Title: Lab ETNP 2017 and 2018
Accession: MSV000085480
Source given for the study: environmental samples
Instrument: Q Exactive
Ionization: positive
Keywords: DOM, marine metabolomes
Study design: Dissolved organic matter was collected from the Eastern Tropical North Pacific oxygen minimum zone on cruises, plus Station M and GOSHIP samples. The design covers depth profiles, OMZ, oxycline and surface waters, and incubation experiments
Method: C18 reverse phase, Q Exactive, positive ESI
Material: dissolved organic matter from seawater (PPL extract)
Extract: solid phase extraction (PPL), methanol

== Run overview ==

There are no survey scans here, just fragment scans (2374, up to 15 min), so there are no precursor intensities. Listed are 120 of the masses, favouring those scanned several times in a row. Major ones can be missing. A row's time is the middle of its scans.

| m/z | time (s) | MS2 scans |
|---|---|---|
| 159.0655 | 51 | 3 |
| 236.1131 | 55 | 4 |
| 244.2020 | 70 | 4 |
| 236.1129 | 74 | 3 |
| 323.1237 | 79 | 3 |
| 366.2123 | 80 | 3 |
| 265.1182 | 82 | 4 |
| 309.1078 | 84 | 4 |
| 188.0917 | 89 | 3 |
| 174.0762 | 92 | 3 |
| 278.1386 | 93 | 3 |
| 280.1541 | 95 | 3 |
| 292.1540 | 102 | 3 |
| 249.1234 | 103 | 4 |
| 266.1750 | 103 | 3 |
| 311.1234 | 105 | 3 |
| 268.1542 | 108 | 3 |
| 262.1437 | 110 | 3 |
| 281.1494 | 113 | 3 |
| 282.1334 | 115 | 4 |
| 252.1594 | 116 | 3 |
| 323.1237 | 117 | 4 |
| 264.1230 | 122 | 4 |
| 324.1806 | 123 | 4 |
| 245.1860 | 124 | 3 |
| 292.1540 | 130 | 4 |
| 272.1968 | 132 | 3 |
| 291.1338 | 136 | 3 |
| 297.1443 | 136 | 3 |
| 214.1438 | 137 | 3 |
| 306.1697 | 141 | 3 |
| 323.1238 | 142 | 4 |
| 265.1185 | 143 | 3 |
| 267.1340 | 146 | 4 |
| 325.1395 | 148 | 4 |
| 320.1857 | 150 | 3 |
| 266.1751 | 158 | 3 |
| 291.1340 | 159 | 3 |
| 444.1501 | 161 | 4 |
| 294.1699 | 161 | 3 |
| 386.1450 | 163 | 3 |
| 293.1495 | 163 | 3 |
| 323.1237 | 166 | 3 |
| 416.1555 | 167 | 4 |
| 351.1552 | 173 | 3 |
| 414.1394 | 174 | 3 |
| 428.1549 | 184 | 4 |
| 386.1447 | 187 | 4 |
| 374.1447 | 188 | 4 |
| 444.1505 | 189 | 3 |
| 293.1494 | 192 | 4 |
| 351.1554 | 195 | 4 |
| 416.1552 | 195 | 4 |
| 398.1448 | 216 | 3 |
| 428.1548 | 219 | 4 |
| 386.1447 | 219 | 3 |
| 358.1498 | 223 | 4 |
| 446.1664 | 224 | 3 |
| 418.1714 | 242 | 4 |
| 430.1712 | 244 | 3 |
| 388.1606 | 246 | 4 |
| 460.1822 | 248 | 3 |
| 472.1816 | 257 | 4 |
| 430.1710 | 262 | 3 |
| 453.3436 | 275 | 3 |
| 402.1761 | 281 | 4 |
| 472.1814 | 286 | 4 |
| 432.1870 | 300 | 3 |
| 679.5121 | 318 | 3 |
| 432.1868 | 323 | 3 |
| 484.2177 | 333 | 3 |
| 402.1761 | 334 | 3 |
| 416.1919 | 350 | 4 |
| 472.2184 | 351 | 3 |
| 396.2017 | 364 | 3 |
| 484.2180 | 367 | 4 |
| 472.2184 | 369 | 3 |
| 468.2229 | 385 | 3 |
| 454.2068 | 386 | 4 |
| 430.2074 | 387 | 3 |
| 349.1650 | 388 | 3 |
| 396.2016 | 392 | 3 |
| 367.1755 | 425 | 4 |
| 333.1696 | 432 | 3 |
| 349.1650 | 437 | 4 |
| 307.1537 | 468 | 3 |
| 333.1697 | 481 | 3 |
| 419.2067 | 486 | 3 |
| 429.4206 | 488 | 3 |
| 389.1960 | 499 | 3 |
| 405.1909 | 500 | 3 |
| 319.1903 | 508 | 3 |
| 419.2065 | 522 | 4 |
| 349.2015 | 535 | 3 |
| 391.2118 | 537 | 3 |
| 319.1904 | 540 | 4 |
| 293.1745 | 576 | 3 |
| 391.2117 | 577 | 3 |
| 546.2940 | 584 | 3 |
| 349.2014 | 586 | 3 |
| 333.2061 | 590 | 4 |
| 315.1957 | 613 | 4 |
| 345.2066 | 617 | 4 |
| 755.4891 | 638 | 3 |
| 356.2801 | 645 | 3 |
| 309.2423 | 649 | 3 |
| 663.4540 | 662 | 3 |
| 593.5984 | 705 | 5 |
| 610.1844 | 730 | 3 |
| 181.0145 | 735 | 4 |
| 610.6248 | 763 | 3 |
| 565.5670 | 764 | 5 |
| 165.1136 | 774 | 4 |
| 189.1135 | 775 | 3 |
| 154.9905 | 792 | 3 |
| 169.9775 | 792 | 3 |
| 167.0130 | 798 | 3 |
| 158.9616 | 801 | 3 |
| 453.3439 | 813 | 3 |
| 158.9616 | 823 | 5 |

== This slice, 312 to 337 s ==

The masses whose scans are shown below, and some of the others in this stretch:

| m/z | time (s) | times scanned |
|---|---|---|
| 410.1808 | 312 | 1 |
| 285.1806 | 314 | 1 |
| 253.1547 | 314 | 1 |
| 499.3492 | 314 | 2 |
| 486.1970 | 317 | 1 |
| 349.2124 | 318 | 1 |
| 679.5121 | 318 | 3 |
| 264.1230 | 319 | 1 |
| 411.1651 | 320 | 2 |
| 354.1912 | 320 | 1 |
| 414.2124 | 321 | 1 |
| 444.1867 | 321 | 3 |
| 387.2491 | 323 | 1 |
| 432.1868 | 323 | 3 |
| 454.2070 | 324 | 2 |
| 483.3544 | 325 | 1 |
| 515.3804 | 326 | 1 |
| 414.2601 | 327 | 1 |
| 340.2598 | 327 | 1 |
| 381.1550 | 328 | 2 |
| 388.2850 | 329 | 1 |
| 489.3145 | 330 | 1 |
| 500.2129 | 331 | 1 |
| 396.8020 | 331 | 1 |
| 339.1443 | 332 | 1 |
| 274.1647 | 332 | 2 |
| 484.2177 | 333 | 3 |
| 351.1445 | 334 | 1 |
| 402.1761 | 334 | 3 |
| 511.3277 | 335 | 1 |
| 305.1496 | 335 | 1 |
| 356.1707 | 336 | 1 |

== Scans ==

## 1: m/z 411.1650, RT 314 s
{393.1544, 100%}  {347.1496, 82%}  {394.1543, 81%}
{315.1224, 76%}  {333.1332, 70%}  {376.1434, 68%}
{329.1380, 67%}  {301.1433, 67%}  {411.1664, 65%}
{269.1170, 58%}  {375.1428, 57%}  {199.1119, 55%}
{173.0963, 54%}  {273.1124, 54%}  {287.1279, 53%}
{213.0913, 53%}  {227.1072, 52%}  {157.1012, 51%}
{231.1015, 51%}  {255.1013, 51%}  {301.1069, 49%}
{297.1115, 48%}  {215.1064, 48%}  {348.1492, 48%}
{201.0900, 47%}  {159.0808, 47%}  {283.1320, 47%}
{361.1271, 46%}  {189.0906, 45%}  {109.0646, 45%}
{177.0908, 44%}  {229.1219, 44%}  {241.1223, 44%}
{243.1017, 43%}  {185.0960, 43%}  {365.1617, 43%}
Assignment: Ion C20H27O9+, likely [M+H]+ of C20H26O9; structure open. Estimated probability 0.90.
Fragment ions: m/z 109.0646 C7H9O+; m/z 157.1012 C12H13+; m/z 159.0808 C11H11O+; m/z 173.0963 C12H13O+; m/z 177.0908 C11H13O2+; m/z 185.0960 C13H13O+; m/z 189.0906 C12H13O2+; m/z 199.1119 C14H15O+; m/z 213.0913 C14H13O2+; m/z 215.1064 C14H15O2+; m/z 227.1072 C15H15O2+; m/z 229.1219 C15H17O2+; m/z 231.1015 C14H15O3+; m/z 241.1223 C16H17O2+; m/z 243.1017 C15H15O3+; m/z 269.1170 C17H17O3+; m/z 273.1124 C16H17O4+; m/z 283.1320 C18H19O3+; m/z 287.1279 C17H19O4+; m/z 297.1115 C18H17O4+; m/z 301.1069 C17H17O5+; m/z 301.1433 C18H21O4+; m/z 315.1224 C18H19O5+; m/z 329.1380 C19H21O5+; m/z 333.1332 C18H21O6+; m/z 347.1496 C19H23O6+; m/z 361.1271 C19H21O7+; m/z 375.1428 C20H23O7+; m/z 393.1544 C20H25O8+; m/z 411.1664 C20H27O9+ precursor

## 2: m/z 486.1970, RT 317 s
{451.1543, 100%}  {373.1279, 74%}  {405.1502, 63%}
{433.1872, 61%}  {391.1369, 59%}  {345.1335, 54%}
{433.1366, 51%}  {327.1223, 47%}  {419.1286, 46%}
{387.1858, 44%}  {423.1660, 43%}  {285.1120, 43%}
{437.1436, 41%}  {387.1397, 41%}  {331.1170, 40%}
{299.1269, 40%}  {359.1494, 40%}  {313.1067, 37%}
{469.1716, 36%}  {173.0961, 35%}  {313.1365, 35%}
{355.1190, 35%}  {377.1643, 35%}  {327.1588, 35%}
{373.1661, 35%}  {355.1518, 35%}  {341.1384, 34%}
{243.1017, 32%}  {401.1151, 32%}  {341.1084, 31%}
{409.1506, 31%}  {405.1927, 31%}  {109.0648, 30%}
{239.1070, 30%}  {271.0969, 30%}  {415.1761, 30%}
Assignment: Composition C22H32NO11+; not identified further. Estimated probability 0.99.
Fragment ions: m/z 109.0648 C7H9O+; m/z 173.0961 C12H13O+; m/z 239.1070 C16H15O2+; m/z 243.1017 C15H15O3+; m/z 327.1223 C19H19O5+; m/z 327.1588 C20H23O4+; m/z 341.1084 C12H21O11+; m/z 341.1384 C20H21O5+; m/z 345.1335 C19H21O6+; m/z 355.1190 C20H19O6+; m/z 359.1494 C20H23O6+; m/z 373.1279 C20H21O7+; m/z 373.1661 C21H25O6+; m/z 409.1506 C20H25O9+; m/z 423.1660 C21H27O9+; m/z 437.1436 C21H25O10+; m/z 469.1716 C22H29O11+

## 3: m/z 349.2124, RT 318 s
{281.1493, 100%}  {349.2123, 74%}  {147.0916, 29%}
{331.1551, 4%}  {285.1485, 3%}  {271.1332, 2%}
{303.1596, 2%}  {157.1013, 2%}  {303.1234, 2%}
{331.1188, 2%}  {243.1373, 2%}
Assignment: Best ion formula, uncertain: C19H29N2O4+. Estimated probability 0.58.
Fragment ions: m/z 147.0916 C9H11N2+; m/z 281.1493 C14H21N2O4+; m/z 349.2123 C19H29N2O4+ precursor

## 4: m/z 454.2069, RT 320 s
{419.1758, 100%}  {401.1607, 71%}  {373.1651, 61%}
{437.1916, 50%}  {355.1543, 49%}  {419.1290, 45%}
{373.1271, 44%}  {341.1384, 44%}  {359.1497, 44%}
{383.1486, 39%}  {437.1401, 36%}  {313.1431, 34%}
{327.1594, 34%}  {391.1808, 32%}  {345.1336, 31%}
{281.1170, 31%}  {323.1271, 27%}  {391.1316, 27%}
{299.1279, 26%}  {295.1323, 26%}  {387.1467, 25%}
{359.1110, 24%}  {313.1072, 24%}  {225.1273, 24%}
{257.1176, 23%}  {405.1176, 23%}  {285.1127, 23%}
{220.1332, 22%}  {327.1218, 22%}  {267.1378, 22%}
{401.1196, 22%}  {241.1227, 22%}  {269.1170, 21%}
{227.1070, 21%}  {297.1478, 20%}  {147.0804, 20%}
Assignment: Composition C22H32NO9+; not identified further. Estimated probability 0.99.
Fragment ions: m/z 147.0804 C10H11O+; m/z 220.1332 C13H18NO2+; m/z 225.1273 C16H17O+; m/z 227.1070 C15H15O2+; m/z 241.1227 C16H17O2+; m/z 257.1176 C16H17O3+; m/z 295.1323 C19H19O3+; m/z 297.1478 C19H21O3+; m/z 313.1431 C19H21O4+; m/z 323.1271 C20H19O4+; m/z 327.1218 C19H19O5+; m/z 327.1594 C20H23O4+; m/z 341.1384 C20H21O5+; m/z 345.1336 C19H21O6+; m/z 355.1543 C21H23O5+; m/z 359.1497 C20H23O6+; m/z 373.1271 C20H21O7+; m/z 373.1651 C21H25O6+; m/z 383.1486 C22H23O6+; m/z 401.1607 C22H25O7+

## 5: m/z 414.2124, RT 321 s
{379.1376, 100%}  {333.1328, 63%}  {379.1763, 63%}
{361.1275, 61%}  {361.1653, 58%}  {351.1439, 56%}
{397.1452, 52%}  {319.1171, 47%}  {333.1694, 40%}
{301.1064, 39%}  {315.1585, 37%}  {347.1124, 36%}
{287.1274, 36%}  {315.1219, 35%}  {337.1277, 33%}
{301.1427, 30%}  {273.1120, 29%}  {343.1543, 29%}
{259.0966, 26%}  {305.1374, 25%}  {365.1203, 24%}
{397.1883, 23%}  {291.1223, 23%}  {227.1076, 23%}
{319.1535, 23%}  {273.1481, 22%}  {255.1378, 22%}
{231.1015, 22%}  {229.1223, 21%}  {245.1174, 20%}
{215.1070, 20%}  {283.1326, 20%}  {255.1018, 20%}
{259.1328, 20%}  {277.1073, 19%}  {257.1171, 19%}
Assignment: Ion C20H32NO8+, likely [M+NH4]+ of C20H28O8; structure open. Estimated probability 0.98.
Fragment ions: m/z 215.1070 C14H15O2+; m/z 227.1076 C15H15O2+; m/z 255.1378 C17H19O2+; m/z 273.1481 C17H21O3+; m/z 283.1326 C18H19O3+; m/z 287.1274 C17H19O4+; m/z 301.1064 C17H17O5+; m/z 301.1427 C18H21O4+; m/z 305.1374 C17H21O5+; m/z 315.1219 C18H19O5+; m/z 315.1585 C19H23O4+; m/z 319.1171 C17H19O6+; m/z 319.1535 C18H23O5+; m/z 333.1328 C18H21O6+; m/z 333.1694 C19H25O5+; m/z 337.1277 C17H21O7+; m/z 343.1543 C20H23O5+; m/z 351.1439 C18H23O7+; m/z 361.1653 C20H25O6+; m/z 379.1763 C20H27O7+

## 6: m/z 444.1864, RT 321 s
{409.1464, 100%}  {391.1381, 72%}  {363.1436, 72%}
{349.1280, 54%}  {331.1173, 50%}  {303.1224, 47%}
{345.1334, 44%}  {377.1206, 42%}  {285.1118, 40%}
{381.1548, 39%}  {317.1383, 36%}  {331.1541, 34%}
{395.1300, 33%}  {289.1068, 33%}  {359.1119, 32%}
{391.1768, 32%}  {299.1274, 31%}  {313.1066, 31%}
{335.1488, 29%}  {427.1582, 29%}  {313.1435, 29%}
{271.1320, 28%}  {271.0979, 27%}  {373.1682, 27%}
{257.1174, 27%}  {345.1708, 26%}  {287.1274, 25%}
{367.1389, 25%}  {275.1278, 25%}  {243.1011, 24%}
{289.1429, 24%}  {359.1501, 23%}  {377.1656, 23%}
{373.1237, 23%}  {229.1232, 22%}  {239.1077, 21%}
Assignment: Ion C20H30NO10+, likely [M+NH4]+ of C20H26O10; structure open. Estimated probability 0.98.
Fragment ions: m/z 229.1232 C15H17O2+; m/z 239.1077 C16H15O2+; m/z 243.1011 C15H15O3+; m/z 271.1320 C17H19O3+; m/z 275.1278 C16H19O4+; m/z 285.1118 C17H17O4+; m/z 287.1274 C17H19O4+; m/z 289.1429 C17H21O4+; m/z 299.1274 C18H19O4+; m/z 303.1224 C17H19O5+; m/z 313.1066 C18H17O5+; m/z 313.1435 C19H21O4+; m/z 317.1383 C18H21O5+; m/z 331.1173 C18H19O6+; m/z 331.1541 C19H23O5+; m/z 335.1488 C18H23O6+; m/z 345.1334 C19H21O6+; m/z 349.1280 C18H21O7+; m/z 359.1119 C19H19O7+; m/z 363.1436 C19H23O7+; m/z 367.1389 C18H23O8+; m/z 381.1548 C19H25O8+; m/z 391.1381 C20H23O8+; m/z 427.1582 C20H27O10+

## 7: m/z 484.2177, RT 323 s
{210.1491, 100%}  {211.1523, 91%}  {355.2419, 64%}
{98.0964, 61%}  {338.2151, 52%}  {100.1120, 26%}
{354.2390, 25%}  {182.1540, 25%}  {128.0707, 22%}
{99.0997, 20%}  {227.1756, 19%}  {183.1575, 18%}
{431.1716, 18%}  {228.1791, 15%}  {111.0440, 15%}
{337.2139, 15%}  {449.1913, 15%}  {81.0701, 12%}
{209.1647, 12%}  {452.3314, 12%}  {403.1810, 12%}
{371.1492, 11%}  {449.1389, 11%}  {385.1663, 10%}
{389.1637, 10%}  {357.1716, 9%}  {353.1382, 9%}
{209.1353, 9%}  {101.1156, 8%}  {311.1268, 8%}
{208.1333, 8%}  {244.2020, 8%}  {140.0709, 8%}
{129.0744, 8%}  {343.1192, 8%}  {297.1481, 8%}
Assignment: Best ion formula, uncertain: C23H34NO10+.

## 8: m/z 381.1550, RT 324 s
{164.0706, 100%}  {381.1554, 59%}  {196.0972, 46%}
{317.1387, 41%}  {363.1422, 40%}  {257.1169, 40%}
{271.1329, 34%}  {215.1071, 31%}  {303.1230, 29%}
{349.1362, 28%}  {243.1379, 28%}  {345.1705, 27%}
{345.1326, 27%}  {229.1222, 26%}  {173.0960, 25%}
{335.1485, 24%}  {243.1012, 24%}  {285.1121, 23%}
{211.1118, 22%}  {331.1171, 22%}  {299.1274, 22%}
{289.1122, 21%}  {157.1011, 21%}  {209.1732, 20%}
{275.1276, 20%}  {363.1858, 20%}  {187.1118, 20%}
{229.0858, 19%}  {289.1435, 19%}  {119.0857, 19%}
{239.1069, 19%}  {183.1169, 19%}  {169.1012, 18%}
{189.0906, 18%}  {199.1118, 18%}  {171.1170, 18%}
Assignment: Ion C19H25O8+, likely [M+H]+ of C19H24O8; structure open. Estimated probability 0.90.
Fragment ions: m/z 119.0857 C9H11+; m/z 157.1011 C12H13+; m/z 169.1012 C13H13+; m/z 171.1170 C13H15+; m/z 173.0960 C12H13O+; m/z 183.1169 C14H15+; m/z 187.1118 C13H15O+; m/z 189.0906 C12H13O2+; m/z 199.1118 C14H15O+; m/z 211.1118 C15H15O+; m/z 215.1071 C14H15O2+; m/z 229.0858 C14H13O3+; m/z 229.1222 C15H17O2+; m/z 239.1069 C16H15O2+; m/z 243.1012 C15H15O3+; m/z 243.1379 C16H19O2+; m/z 257.1169 C16H17O3+; m/z 271.1329 C17H19O3+; m/z 275.1276 C16H19O4+; m/z 285.1121 C17H17O4+; m/z 289.1435 C17H21O4+; m/z 299.1274 C18H19O4+; m/z 303.1230 C17H19O5+; m/z 317.1387 C18H21O5+; m/z 331.1171 C18H19O6+; m/z 335.1485 C18H23O6+; m/z 345.1326 C19H21O6+; m/z 381.1554 C19H25O8+ precursor

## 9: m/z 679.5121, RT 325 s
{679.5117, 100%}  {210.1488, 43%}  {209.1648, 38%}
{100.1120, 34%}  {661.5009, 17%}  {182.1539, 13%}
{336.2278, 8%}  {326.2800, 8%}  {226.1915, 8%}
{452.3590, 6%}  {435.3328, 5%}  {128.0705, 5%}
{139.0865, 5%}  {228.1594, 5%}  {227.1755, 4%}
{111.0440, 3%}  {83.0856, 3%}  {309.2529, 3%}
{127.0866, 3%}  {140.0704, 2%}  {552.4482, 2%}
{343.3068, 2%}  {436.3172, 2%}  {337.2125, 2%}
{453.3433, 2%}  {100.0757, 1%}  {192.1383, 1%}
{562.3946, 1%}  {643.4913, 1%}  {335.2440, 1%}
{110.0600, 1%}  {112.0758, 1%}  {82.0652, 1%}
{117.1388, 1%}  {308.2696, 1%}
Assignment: Tentatively O=C1CCCCC(=O)NCCCCCCNC(=O)CCCCC(=O)NCCCCCCNC(=O)CCCCC(=O)NCCCCCCN1 or a related isomer (C36H66N6O6, [M+H]+). Estimated probability 0.51. Likely class: Lactams.
Fragment ions: m/z 83.0856 C6H11+; m/z 100.1120 C6H14N+; m/z 111.0440 C6H7O2+; m/z 127.0866 C6H11N2O+; m/z 128.0705 C6H10NO2+; m/z 139.0865 C7H11N2O+; m/z 140.0704 C7H10NO2+; m/z 182.1539 C11H20NO+; m/z 209.1648 C12H21N2O+; m/z 210.1488 C12H20NO2+; m/z 226.1915 C12H24N3O+; m/z 227.1755 C12H23N2O2+; m/z 228.1594 C12H22NO3+; m/z 309.2529 C18H33N2O2+; m/z 326.2800 C18H36N3O2+; m/z 336.2278 C18H30N3O3+; m/z 343.3068 C18H39N4O2+; m/z 435.3328 C24H43N4O3+; m/z 436.3172 C24H42N3O4+; m/z 452.3590 C24H46N5O3+; m/z 453.3433 C24H45N4O4+; m/z 552.4482 C30H58N5O4+; m/z 661.5009 C36H65N6O5+; m/z 679.5117 C36H67N6O6+ precursor
Candidates for C36H66N6O6 [M+H]+, with the chance of each: O=C1CCCCC(=O)NCCCCCCNC(=O)CCCCC(=O)NCCCCCCNC(=O)CCCCC(=O)NCCCCCCN1, p=35%; none of these, p=65%

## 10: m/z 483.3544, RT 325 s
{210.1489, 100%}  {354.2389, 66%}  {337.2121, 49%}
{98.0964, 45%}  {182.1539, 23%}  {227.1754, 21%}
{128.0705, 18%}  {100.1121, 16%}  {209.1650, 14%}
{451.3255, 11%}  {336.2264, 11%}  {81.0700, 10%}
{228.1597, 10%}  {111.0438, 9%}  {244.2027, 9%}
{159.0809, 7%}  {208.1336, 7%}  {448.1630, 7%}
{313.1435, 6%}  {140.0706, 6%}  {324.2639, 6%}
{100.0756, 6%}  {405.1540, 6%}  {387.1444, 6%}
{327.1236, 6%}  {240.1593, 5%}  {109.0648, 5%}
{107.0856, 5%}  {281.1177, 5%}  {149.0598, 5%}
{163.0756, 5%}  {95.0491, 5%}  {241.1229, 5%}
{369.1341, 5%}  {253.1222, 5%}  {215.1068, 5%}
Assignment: Ion C25H47N4O5+, likely [M+H]+ of C25H46N4O5; structure open. Estimated probability 0.86.
Fragment ions: m/z 81.0700 C6H9+; m/z 95.0491 C6H7O+; m/z 98.0964 C6H12N+; m/z 100.0756 C5H10NO+; m/z 100.1121 C6H14N+; m/z 107.0856 C8H11+; m/z 109.0648 C7H9O+; m/z 111.0438 C6H7O2+; m/z 128.0705 C6H10NO2+; m/z 140.0706 C7H10NO2+; m/z 149.0598 C9H9O2+; m/z 159.0809 C11H11O+; m/z 163.0756 C10H11O2+; m/z 182.1539 C11H20NO+; m/z 208.1336 C12H18NO2+; m/z 209.1650 C12H21N2O+; m/z 210.1489 C12H20NO2+; m/z 215.1068 C14H15O2+; m/z 227.1754 C12H23N2O2+; m/z 228.1597 C12H22NO3+; m/z 240.1593 C13H22NO3+; m/z 241.1229 C16H17O2+; m/z 244.2027 C12H26N3O2+; m/z 253.1222 C17H17O2+; m/z 324.2639 C18H34N3O2+; m/z 337.2121 C18H29N2O4+; m/z 354.2389 C18H32N3O4+

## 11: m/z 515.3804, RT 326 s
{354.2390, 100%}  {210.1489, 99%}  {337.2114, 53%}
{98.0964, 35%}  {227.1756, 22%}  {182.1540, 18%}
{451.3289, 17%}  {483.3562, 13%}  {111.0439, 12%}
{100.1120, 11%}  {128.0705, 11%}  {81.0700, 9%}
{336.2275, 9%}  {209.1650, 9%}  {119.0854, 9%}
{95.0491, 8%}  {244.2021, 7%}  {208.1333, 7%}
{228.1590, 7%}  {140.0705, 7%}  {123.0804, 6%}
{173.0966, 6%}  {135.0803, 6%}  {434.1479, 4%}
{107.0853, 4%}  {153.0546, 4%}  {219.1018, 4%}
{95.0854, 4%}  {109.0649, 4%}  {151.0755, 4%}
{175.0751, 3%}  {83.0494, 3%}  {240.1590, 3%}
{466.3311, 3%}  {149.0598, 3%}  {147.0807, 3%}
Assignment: Tentative formulas, best first: C26H51N4O6+ 0.15. By mass alone: 140.0705 C7H10NO2+, 135.0803 C9H11O+, 128.0705 C6H10NO2+, 123.0804 C8H11O+, 119.0854 C9H11+, 111.0439 C6H7O2+, 100.1120 C6H14N+, 98.0964 C6H12N+, 95.0491 C6H7O+, 81.0700 C6H9+.

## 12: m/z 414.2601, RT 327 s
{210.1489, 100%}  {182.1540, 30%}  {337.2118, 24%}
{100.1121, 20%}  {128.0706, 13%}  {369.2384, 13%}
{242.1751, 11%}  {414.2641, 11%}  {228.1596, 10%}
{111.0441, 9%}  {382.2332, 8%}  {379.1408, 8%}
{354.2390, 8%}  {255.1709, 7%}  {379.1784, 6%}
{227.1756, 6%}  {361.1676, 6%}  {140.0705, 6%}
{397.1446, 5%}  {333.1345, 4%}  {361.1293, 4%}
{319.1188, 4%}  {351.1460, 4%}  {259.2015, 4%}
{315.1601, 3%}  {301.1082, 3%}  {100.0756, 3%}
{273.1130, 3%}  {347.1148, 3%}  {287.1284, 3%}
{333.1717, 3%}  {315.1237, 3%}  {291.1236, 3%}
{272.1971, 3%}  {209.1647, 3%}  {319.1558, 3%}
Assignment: Ion C20H36N3O6+, likely [M+H]+ of C20H35N3O6; structure open. Estimated probability 0.91.
Fragment ions: m/z 100.1121 C6H14N+; m/z 111.0441 C6H7O2+; m/z 128.0706 C6H10NO2+; m/z 140.0705 C7H10NO2+; m/z 182.1540 C11H20NO+; m/z 210.1489 C12H20NO2+; m/z 227.1756 C12H23N2O2+; m/z 228.1596 C12H22NO3+; m/z 242.1751 C13H24NO3+; m/z 255.1709 C13H23N2O3+; m/z 337.2118 C18H29N2O4+; m/z 354.2390 C18H32N3O4+; m/z 369.2384 C19H33N2O5+; m/z 382.2332 C19H32N3O5+; m/z 414.2641 C20H36N3O6+ precursor

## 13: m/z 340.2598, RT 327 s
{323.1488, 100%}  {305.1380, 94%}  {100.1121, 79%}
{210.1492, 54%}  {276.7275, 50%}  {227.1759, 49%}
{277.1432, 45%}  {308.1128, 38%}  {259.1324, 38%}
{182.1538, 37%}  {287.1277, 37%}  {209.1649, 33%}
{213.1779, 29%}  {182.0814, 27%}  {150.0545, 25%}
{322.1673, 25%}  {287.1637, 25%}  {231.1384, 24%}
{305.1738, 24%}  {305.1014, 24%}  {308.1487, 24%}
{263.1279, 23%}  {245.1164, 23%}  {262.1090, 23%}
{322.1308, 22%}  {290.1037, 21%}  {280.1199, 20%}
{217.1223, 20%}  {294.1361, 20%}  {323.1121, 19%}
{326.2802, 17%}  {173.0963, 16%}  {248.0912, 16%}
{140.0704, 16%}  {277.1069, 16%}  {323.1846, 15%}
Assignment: By mass alone: 100.1121 C6H14N+.

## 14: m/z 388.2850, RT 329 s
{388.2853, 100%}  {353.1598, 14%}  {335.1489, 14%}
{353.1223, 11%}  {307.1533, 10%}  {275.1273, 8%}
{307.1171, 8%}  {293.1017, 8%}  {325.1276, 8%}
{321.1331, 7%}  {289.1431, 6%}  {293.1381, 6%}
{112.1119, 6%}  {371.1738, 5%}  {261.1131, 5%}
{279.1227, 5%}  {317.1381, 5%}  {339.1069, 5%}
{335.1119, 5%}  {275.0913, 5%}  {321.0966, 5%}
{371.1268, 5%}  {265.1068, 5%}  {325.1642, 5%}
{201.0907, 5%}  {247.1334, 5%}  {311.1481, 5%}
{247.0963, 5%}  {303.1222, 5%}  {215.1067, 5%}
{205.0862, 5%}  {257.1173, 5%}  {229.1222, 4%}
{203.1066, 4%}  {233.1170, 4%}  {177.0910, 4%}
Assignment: By mass alone: 112.1119 C7H14N+.

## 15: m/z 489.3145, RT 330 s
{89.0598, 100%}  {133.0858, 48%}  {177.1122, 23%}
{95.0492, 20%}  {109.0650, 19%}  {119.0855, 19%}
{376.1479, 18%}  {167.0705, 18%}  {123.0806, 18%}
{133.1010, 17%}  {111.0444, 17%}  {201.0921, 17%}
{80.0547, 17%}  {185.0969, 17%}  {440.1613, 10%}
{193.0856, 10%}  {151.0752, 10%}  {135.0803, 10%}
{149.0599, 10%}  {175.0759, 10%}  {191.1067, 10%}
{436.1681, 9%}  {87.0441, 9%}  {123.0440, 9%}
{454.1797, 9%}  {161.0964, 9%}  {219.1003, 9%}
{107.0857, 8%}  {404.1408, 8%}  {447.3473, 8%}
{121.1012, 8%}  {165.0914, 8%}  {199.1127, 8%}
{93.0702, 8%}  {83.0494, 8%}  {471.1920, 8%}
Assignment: By mass alone: 165.0914 C10H13O2+, 135.0803 C9H11O+, 133.1010 C10H13+, 133.0858 C6H13O3+, 123.0806 C8H11O+, 123.0440 C7H7O2+, 121.1012 C9H13+, 119.0855 C9H11+, 111.0444 C6H7O2+, 109.0650 C7H9O+, 107.0857 C8H11+, 95.0492 C6H7O+, 93.0702 C7H9+, 89.0598 C4H9O2+, 87.0441 C4H7O2+, 83.0494 C5H7O+. Possible markers: 133.0858 (polyethylene glycol unit), 89.0598 (polyethylene glycol unit).

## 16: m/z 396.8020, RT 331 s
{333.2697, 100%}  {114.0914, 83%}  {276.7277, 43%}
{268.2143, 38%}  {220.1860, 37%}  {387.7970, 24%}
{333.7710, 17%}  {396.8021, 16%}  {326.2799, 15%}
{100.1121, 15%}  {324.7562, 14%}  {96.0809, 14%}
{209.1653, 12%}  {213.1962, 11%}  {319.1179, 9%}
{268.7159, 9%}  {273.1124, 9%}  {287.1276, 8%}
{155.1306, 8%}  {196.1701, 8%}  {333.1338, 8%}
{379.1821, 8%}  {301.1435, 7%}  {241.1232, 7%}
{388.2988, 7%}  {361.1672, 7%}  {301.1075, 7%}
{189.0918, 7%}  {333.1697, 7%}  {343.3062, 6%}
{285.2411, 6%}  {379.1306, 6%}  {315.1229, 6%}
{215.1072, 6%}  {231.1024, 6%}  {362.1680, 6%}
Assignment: By mass alone: 114.0914 C6H12NO+, 100.1121 C6H14N+, 96.0809 C6H10N+.

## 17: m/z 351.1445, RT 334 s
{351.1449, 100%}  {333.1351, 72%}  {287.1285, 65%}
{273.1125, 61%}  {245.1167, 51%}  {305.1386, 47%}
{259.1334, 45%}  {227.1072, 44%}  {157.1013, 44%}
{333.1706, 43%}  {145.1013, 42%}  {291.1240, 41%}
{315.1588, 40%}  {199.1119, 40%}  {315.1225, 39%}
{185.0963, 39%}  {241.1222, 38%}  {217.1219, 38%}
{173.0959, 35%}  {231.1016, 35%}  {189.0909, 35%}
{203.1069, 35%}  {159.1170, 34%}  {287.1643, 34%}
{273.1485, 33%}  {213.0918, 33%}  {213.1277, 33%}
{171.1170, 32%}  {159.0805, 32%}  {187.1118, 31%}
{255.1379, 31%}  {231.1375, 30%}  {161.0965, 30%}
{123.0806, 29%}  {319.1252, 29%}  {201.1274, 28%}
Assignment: Ion C18H23O7+, likely [M+H]+ of C18H22O7; structure open. Estimated probability 0.89.
Fragment ions: m/z 123.0806 C8H11O+; m/z 145.1013 C11H13+; m/z 157.1013 C12H13+; m/z 159.0805 C11H11O+; m/z 159.1170 C12H15+; m/z 161.0965 C11H13O+; m/z 171.1170 C13H15+; m/z 173.0959 C12H13O+; m/z 185.0963 C13H13O+; m/z 187.1118 C13H15O+; m/z 189.0909 C12H13O2+; m/z 199.1119 C14H15O+; m/z 201.1274 C14H17O+; m/z 203.1069 C13H15O2+; m/z 213.0918 C14H13O2+; m/z 213.1277 C15H17O+; m/z 217.1219 C14H17O2+; m/z 227.1072 C15H15O2+; m/z 231.1016 C14H15O3+; m/z 231.1375 C15H19O2+; m/z 241.1222 C16H17O2+; m/z 245.1167 C15H17O3+; m/z 255.1379 C17H19O2+; m/z 259.1334 C16H19O3+; m/z 273.1125 C16H17O4+; m/z 273.1485 C17H21O3+; m/z 287.1285 C17H19O4+; m/z 291.1240 C16H19O5+; m/z 305.1386 C17H21O5+; m/z 315.1225 C18H19O5+; m/z 351.1449 C18H23O7+ precursor

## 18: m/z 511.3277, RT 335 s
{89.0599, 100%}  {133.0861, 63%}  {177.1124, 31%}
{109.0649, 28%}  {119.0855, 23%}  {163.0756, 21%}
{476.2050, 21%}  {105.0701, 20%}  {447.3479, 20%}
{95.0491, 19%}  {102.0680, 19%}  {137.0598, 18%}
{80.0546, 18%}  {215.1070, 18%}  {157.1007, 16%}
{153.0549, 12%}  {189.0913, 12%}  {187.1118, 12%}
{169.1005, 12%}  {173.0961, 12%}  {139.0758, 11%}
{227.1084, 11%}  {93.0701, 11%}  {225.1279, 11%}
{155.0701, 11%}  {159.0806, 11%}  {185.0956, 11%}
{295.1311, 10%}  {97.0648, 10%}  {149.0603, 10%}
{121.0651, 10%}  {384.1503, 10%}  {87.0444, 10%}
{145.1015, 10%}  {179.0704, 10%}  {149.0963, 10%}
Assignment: Tentative formulas, best first: C28H47O8+ 0.45. By mass alone: 169.1005 C13H13+, 157.1007 C12H13+, 155.0701 C8H11O3+, 153.0549 C8H9O3+, 149.0963 C10H13O+, 145.1015 C11H13+, 139.0758 C8H11O2+, 133.0861 C6H13O3+, 121.0651 C8H9O+, 119.0855 C9H11+, 109.0649 C7H9O+, 105.0701 C8H9+, 97.0648 C6H9O+, 95.0491 C6H7O+, 93.0701 C7H9+, 89.0599 C4H9O2+, 87.0444 C4H7O2+. Possible markers: 133.0861 (polyethylene glycol unit), 89.0599 (polyethylene glycol unit).

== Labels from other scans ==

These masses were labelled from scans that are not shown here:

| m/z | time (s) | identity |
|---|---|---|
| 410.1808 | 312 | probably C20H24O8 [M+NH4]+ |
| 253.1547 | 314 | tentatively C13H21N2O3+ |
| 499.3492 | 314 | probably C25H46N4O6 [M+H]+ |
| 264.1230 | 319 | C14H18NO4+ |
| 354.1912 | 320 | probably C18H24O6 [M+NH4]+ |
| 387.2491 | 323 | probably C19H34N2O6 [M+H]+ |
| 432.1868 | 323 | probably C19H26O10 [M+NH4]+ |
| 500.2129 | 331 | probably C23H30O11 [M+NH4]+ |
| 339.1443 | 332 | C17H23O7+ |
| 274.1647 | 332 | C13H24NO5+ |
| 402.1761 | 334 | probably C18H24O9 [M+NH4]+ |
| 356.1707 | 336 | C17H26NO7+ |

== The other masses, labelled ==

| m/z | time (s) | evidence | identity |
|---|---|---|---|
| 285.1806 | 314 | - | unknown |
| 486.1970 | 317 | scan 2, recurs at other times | C22H32NO11+ (perhaps background, or a peak's tail) |
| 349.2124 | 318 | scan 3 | tentatively C19H29N2O4+ |
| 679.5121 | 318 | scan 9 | tentatively O=C1CCCCC(=O)NCCCCCCNC(=O)CCCCC(=O)NCCCCCCNC(=O)CCCCC(=O)NCCCCCCN1 or an isomer, C36H66N6O6 [M+H]+, usually a lab contaminant |
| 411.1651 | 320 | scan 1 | probably C20H26O9 [M+H]+ |
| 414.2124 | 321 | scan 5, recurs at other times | probably C20H28O8 [M+NH4]+ (perhaps background, or a peak's tail) |
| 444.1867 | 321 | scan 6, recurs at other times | probably C20H26O10 [M+NH4]+ (perhaps background, or a peak's tail) |
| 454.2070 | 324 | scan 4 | C22H32NO9+ |
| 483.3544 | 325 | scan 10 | probably C25H46N4O5 [M+H]+ |
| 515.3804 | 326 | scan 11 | unknown |
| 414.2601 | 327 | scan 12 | probably C20H35N3O6 [M+H]+ |
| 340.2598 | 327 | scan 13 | unknown |
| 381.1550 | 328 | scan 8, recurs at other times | probably C19H24O8 [M+H]+ (perhaps background, or a peak's tail) |
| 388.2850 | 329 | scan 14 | unknown |
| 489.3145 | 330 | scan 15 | unknown |
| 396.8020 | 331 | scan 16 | unknown |
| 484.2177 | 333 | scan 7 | tentatively C23H34NO10+ |
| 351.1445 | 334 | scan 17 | probably C18H22O7 [M+H]+ |
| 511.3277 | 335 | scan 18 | unknown |
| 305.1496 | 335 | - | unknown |